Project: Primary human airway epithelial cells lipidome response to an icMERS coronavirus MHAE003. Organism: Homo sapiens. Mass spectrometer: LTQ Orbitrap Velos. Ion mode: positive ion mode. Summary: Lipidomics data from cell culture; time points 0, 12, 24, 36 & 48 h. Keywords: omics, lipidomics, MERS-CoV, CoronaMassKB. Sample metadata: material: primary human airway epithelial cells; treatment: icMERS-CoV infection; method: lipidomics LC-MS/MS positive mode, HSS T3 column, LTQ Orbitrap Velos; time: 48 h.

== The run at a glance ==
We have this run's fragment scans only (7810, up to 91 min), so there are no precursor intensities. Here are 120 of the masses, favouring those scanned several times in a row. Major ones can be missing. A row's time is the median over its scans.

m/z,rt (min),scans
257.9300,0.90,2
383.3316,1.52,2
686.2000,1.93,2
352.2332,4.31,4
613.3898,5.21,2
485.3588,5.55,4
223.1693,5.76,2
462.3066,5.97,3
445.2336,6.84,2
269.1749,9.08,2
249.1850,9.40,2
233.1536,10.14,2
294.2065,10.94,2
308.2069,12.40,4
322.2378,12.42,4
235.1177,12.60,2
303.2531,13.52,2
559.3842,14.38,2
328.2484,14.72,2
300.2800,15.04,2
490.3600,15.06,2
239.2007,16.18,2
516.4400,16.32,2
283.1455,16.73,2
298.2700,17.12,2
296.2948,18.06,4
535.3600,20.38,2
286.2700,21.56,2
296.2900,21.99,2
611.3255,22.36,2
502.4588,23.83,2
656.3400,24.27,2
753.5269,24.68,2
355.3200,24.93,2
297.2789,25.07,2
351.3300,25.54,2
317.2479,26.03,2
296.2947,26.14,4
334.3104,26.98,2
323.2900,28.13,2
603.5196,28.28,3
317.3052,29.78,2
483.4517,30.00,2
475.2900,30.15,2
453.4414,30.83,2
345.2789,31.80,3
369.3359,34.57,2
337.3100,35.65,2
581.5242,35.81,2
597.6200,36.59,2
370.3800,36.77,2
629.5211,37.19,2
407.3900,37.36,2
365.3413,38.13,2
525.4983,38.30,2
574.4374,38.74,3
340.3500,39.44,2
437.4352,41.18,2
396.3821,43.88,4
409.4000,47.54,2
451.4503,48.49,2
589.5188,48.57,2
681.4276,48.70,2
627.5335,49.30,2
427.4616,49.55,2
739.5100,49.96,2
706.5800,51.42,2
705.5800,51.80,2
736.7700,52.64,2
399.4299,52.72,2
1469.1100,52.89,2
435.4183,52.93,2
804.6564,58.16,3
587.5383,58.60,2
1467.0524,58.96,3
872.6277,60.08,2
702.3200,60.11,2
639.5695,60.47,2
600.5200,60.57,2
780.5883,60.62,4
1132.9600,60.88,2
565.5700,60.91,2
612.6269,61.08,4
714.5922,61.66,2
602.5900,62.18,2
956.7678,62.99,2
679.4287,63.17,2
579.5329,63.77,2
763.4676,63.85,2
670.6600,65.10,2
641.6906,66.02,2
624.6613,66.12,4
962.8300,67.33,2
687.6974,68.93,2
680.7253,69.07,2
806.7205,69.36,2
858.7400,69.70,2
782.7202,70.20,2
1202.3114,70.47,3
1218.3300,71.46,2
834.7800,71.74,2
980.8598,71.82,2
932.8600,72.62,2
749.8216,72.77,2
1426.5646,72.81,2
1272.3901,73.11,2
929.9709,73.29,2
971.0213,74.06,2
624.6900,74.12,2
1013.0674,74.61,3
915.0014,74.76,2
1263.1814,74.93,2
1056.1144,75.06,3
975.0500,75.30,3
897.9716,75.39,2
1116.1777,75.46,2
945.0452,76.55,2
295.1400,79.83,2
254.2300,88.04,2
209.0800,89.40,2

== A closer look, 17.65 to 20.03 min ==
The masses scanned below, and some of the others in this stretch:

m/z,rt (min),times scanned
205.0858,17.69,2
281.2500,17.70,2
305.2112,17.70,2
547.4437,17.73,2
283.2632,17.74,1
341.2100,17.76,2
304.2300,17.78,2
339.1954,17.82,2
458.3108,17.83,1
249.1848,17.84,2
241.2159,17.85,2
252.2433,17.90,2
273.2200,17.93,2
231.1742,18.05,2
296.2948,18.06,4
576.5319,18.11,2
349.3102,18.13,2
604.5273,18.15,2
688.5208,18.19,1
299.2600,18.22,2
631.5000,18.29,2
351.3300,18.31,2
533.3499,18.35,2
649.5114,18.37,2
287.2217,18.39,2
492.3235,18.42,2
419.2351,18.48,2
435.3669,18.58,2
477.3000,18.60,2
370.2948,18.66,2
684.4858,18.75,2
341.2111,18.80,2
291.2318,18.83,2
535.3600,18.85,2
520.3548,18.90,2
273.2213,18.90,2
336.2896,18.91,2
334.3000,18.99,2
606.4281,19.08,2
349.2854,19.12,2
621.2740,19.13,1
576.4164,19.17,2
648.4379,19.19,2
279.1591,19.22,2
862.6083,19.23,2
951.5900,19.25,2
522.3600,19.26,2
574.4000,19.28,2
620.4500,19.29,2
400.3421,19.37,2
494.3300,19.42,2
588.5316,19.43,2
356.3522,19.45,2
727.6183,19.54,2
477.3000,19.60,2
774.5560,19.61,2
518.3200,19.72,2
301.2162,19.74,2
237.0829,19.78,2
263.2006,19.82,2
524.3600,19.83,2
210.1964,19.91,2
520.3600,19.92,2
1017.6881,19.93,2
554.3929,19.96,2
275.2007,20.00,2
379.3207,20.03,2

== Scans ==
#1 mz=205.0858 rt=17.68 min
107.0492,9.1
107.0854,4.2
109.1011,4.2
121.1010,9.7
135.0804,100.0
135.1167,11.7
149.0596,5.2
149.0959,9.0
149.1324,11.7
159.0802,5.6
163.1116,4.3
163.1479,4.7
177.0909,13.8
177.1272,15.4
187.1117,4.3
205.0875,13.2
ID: Ion formula probably C12H13O3+.
Ranked candidates for C12H14O4 [M+H-H2O]+: 4-(4-ethoxyphenyl)-4-oxobutanoic acid, CCOc1ccc(C(=O)CCC(=O)O)cc1 (17%); other (83%)
Peaks: 107.0492 C7H7O+ loss of C5H6O2; 107.0854 C8H11+ loss of C4H2O3; 121.1010 C9H13+ loss of C3O3; 135.0804 C9H11O+ loss of C3H2O2; 149.0596 C9H9O2+ loss of C3H4O; 149.0959 C10H13O+ loss of C2O2; 159.0802 C11H11O+ loss of CH2O2; 177.0909 C11H13O2+ loss of CO; 205.0875 precursor

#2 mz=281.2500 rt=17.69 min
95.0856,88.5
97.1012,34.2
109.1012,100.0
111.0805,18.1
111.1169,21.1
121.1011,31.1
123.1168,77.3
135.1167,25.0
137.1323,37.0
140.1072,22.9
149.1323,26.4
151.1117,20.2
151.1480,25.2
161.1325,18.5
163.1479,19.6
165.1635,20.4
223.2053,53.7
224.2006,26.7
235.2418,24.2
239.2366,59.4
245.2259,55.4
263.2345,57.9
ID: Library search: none. No formula scored well.

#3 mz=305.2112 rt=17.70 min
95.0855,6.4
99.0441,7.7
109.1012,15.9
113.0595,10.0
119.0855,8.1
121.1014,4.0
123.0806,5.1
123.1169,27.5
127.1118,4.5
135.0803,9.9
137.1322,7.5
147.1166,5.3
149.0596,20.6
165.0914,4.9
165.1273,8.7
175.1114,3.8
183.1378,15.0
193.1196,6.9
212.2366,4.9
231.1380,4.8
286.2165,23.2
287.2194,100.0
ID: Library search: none. No formula scored well. By mass alone: 147.1166 C11H15+, 137.1322 C10H17+, 123.1169 C9H15+, 119.0855 C9H11+, 109.1012 C8H13+, 95.0855 C7H11+.

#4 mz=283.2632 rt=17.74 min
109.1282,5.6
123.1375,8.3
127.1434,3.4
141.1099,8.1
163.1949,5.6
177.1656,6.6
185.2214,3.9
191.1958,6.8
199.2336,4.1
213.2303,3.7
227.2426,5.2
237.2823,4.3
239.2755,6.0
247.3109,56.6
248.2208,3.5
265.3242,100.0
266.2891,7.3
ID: Composition C18H35O2+; not identified further. This scan alone may not settle the call. Some main peaks are unassigned, so the spectrum may be mixed.

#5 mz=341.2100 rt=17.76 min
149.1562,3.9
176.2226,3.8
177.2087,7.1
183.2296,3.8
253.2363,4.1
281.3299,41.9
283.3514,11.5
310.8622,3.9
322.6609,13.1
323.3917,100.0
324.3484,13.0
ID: Ion formula probably C22H29O3+. This scan alone may not settle the call.

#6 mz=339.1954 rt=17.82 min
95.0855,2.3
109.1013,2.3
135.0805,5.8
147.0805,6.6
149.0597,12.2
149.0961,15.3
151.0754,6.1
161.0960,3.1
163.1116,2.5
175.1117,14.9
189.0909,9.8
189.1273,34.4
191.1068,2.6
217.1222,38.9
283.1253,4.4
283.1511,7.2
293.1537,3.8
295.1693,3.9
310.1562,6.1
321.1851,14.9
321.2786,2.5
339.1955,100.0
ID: Composition C22H27O3+; not identified further.
Peaks: 95.0855 C7H11+; 109.1013 C8H13+; 135.0805 C9H11O+; 147.0805 C10H11O+ loss of C12H16O2; 149.0597 C9H9O2+ loss of C13H18O; 149.0961 C10H13O+ loss of C12H14O2; 151.0754 C9H11O2+ loss of C13H16O; 161.0960 C11H13O+ loss of C11H14O2; 163.1116 C11H15O+ loss of C11H12O2; 175.1117 C12H15O+ loss of C10H12O2; 189.0909 C12H13O2+ loss of C10H14O; 189.1273 C13H17O+ loss of C9H10O2; 191.1068 C12H15O2+ loss of C10H12O; 217.1222 C14H17O2+ loss of C8H10O; 293.1537 C20H21O2+ loss of C2H6O; 295.1693 C20H23O2+ loss of C2H4O; 310.1562 C20H22O3+•; 321.1851 C22H25O2+ loss of H2O; 339.1955 precursor

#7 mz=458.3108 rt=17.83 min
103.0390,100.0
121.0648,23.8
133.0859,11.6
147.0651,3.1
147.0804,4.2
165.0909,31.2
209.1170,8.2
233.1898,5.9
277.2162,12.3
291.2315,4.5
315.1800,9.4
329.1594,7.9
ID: C24H44NO7+; most likely C24H40O7 as [M+NH4]+. No structure assigned. Likely class: Benzene and substituted derivatives.
Ranked candidates for C24H40O7 [M+NH4]+: CCCCCC(C)(C)c1ccc(OCCOCCOCCOCCOCC(=O)O)cc1 (20%); CC(C)(C)CC(C)(C)c1ccc(OCCOCCOCCOCCOCC(=O)O)cc1 (in silico) (16%); other (64%)
Peaks: 103.0390 C4H7O3+; 121.0648 C8H9O+; 147.0804 C10H11O+; 165.0909 C10H13O2+; 209.1170 C12H17O3+; 233.1898 C16H25O+; 277.2162 C18H29O2+ loss of C6H15NO5; 291.2315 C19H31O2+ loss of C5H13NO5; 315.1800 C16H27O6+ loss of C8H17NO; 329.1594 C16H25O7+ loss of C8H19N

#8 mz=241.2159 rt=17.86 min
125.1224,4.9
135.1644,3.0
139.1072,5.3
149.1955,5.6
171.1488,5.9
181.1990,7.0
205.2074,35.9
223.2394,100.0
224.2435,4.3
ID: Composition C15H29O2+; not identified further. This scan alone may not settle the call. Some main peaks are unassigned, so the spectrum may be mixed.

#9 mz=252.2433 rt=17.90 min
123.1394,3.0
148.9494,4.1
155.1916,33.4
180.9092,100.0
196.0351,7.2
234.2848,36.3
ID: Composition C15H30N3+; not identified further. This scan alone may not settle the call. Some main peaks are unassigned, so the spectrum may be mixed.

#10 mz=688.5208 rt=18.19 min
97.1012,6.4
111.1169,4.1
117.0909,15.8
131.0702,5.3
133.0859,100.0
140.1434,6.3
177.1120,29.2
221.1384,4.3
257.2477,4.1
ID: Composition C34H74NO12+; not identified further.
Peaks: 97.1012 C7H13+; 111.1169 C8H15+; 117.0909 C6H13O2+; 131.0702 C6H11O3+; 133.0859 C6H13O3+; 177.1120 C8H17O4+; 221.1384 C10H21O5+; 257.2477 C16H33O2+

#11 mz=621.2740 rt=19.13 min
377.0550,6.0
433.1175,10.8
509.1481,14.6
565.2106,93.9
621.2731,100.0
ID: Ion C35H39F2N2O6+; neutral C35H38F2N2O6, RDBE 17; structure open.
Peaks: 509.1481 C27H23F2N2O6+ loss of C8H16; 565.2106 C31H31F2N2O6+ loss of C4H8; 621.2731 precursor

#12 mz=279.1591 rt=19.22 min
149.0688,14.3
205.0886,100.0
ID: Composition C16H23O4+; not identified further. This scan alone may not settle the call. Some main peaks are unassigned, so the spectrum may be mixed.

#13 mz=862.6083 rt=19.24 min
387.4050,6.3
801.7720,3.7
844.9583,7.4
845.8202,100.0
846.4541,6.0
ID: Ion formula probably C42H88NO16+. This scan alone may not settle the call. Some main peaks are unassigned, so the spectrum may be mixed.

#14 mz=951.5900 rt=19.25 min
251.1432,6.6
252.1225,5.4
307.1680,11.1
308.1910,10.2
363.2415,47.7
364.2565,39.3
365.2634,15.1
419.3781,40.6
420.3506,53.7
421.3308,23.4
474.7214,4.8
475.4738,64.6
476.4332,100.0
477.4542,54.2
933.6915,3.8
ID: Ion formula probably C56H87O8P2+. The selected precursor is its M+2 isotope peak.

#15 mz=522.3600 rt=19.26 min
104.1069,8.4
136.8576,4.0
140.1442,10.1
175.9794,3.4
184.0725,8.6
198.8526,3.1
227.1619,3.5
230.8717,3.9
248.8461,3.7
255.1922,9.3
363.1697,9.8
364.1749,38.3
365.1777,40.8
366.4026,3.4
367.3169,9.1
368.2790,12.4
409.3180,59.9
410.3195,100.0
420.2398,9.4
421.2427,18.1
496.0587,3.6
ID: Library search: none. No formula scored well. By mass alone: 140.1442 C9H18N+, 104.1069 C5H14NO+.

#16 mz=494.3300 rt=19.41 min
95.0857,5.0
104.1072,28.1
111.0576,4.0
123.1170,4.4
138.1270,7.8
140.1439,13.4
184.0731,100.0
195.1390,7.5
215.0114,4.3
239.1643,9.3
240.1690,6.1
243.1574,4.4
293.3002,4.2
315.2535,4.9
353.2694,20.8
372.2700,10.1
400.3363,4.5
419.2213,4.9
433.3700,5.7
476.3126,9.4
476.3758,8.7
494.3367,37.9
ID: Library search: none. Candidate ion formulas, none certain: C28H48NO4S+ 0.20. By mass alone: 140.1439 C9H18N+, 104.1072 C5H14NO+. Commonly read as 104.1072 (choline), though other structures fit.

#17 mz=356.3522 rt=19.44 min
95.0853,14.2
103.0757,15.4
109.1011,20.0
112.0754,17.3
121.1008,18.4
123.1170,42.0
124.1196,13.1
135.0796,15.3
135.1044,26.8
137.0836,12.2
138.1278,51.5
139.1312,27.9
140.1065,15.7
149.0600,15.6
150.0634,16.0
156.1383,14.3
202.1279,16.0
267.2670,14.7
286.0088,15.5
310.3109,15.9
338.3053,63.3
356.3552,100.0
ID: Ion formula probably C22H46NO2+. This scan alone may not settle the call.

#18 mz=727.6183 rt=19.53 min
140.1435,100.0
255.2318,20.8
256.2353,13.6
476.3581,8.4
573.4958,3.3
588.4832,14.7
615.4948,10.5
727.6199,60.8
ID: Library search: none. Candidate ion formulas, none certain: C42H83N2O7+ 0.19. By mass alone: 140.1435 C9H18N+.

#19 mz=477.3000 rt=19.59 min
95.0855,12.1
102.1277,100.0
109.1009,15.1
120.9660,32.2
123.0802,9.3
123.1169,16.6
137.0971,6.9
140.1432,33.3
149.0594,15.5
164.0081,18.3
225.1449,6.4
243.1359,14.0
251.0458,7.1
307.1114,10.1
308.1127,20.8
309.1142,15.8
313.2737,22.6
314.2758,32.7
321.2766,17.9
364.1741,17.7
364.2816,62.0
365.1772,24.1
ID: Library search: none. No formula scored well. By mass alone: 140.1432 C9H18N+, 137.0971 C9H13O+, 123.1169 C9H15+, 109.1009 C8H13+, 102.1277 C6H16N+, 95.0855 C7H11+.

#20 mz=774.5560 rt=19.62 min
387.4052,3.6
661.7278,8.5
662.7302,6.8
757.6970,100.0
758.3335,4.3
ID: Composition C38H80NO14+; not identified further. This scan alone may not settle the call. Some main peaks are unassigned, so the spectrum may be mixed.

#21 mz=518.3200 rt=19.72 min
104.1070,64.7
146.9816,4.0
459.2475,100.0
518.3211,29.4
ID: Probably LPC 16:0, C24H50NO7P, as [M+Na]+.
Peaks: 104.1070 C5H14NO+; 459.2475 C21H41NaO7P+ loss of C3H9N; 518.3211 precursor

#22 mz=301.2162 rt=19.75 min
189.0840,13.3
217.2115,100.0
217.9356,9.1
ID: Composition C20H29O2+; not identified further. This scan alone may not settle the call. Some main peaks are unassigned, so the spectrum may be mixed.

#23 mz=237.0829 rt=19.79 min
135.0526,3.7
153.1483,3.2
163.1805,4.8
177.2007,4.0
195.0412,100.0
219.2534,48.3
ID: Reads as inorganic or metal-containing ion. This scan alone may not settle the call.

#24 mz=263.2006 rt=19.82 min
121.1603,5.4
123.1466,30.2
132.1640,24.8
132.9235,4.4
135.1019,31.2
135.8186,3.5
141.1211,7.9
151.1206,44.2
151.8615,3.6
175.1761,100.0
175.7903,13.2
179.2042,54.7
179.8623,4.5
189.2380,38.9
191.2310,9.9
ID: Composition C17H27O2+; not identified further. This scan alone may not settle the call. Some main peaks are unassigned, so the spectrum may be mixed.

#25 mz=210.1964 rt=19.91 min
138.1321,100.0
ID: Composition C12H24N3+; not identified further. This scan alone may not settle the call. Some main peaks are unassigned, so the spectrum may be mixed.

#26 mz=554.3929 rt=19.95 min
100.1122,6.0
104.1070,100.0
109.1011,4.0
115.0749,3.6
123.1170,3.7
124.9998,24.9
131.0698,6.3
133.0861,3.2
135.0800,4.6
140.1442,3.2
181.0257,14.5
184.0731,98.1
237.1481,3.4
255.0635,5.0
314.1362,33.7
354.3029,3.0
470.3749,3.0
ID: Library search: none. Candidate ion formulas, none certain: C33H52N3O4+ 0.12. By mass alone: 104.1070 C5H14NO+, 100.1122 C6H14N+. Commonly read as 104.1070 (choline), though other structures fit.

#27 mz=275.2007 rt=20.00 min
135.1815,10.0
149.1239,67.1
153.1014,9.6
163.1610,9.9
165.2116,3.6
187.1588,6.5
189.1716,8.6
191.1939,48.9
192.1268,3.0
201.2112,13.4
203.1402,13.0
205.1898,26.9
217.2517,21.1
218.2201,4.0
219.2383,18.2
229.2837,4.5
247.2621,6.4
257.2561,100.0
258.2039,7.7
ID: Composition C18H27O2+; not identified further. This scan alone may not settle the call. Some main peaks are unassigned, so the spectrum may be mixed.

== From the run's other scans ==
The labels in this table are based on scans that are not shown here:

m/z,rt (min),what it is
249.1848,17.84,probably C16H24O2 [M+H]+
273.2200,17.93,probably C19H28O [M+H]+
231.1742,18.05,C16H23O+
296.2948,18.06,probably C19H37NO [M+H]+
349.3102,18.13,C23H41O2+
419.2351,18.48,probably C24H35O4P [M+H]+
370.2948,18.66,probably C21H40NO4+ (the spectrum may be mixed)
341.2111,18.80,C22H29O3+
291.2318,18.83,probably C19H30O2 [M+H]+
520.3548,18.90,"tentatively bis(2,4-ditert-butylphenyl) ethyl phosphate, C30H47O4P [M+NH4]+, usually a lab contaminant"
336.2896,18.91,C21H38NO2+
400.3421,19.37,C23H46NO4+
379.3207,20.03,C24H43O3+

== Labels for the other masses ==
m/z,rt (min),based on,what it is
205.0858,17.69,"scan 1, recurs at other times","tentatively C12H13O3+ (perhaps background, or a peak's tail)"
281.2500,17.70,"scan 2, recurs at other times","unassigned (perhaps background, or a peak's tail)"
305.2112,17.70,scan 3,unassigned
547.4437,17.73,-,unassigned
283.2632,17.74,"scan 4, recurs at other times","probably C18H35O2+ (the spectrum may be mixed) (perhaps background, or a peak's tail)"
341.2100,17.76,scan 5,tentatively C22H29O3+
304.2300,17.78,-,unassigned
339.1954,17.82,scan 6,C22H27O3+
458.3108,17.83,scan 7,probably C24H40O7 [M+NH4]+
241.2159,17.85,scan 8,probably C15H29O2+ (the spectrum may be mixed)
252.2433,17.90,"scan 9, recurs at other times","probably C15H30N3+ (the spectrum may be mixed) (perhaps background, or a peak's tail)"
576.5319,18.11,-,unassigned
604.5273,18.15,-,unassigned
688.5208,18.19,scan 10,C34H74NO12+
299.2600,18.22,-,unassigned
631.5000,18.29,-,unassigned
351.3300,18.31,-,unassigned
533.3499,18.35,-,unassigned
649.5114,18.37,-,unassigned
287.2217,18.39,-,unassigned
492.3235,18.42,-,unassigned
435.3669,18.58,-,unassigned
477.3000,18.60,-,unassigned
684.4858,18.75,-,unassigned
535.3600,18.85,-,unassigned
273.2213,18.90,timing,probably [M+H-H2O]+ of the molecule that gives 291.2318 (C19H30O2)
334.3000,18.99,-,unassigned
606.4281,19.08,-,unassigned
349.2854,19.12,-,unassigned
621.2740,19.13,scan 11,C35H39F2N2O6+
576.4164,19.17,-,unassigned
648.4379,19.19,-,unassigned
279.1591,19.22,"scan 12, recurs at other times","probably C16H23O4+ (the spectrum may be mixed) (perhaps background, or a peak's tail)"
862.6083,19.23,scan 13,tentatively C42H88NO16+ (the spectrum may be mixed)
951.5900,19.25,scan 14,perhaps an isotope peak of C56H87O8P2+
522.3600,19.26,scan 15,unassigned
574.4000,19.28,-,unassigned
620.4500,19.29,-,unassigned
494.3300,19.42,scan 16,unassigned
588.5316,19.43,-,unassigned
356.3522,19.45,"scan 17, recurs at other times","tentatively C22H46NO2+ (perhaps background, or a peak's tail)"
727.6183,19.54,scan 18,unassigned
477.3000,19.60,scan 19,unassigned
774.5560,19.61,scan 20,probably C38H80NO14+ (the spectrum may be mixed)
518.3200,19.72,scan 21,"likely LPC 16:0, C24H50NO7P [M+Na]+"
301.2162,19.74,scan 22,probably C20H29O2+ (the spectrum may be mixed)
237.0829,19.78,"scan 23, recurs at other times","probably an inorganic or metal-containing ion (perhaps background, or a peak's tail)"
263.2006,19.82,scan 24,probably C17H27O2+ (the spectrum may be mixed)
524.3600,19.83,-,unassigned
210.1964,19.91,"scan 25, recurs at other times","probably C12H24N3+ (the spectrum may be mixed) (perhaps background, or a peak's tail)"
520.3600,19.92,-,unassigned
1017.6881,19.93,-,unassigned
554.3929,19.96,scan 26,unassigned
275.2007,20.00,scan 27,probably C18H27O2+ (the spectrum may be mixed)

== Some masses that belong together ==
- At 18.83 min, 2 masses probably come from one molecule, C19H30O2: 291.2318 [M+H]+ and 273.2213 [M+H-H2O]+.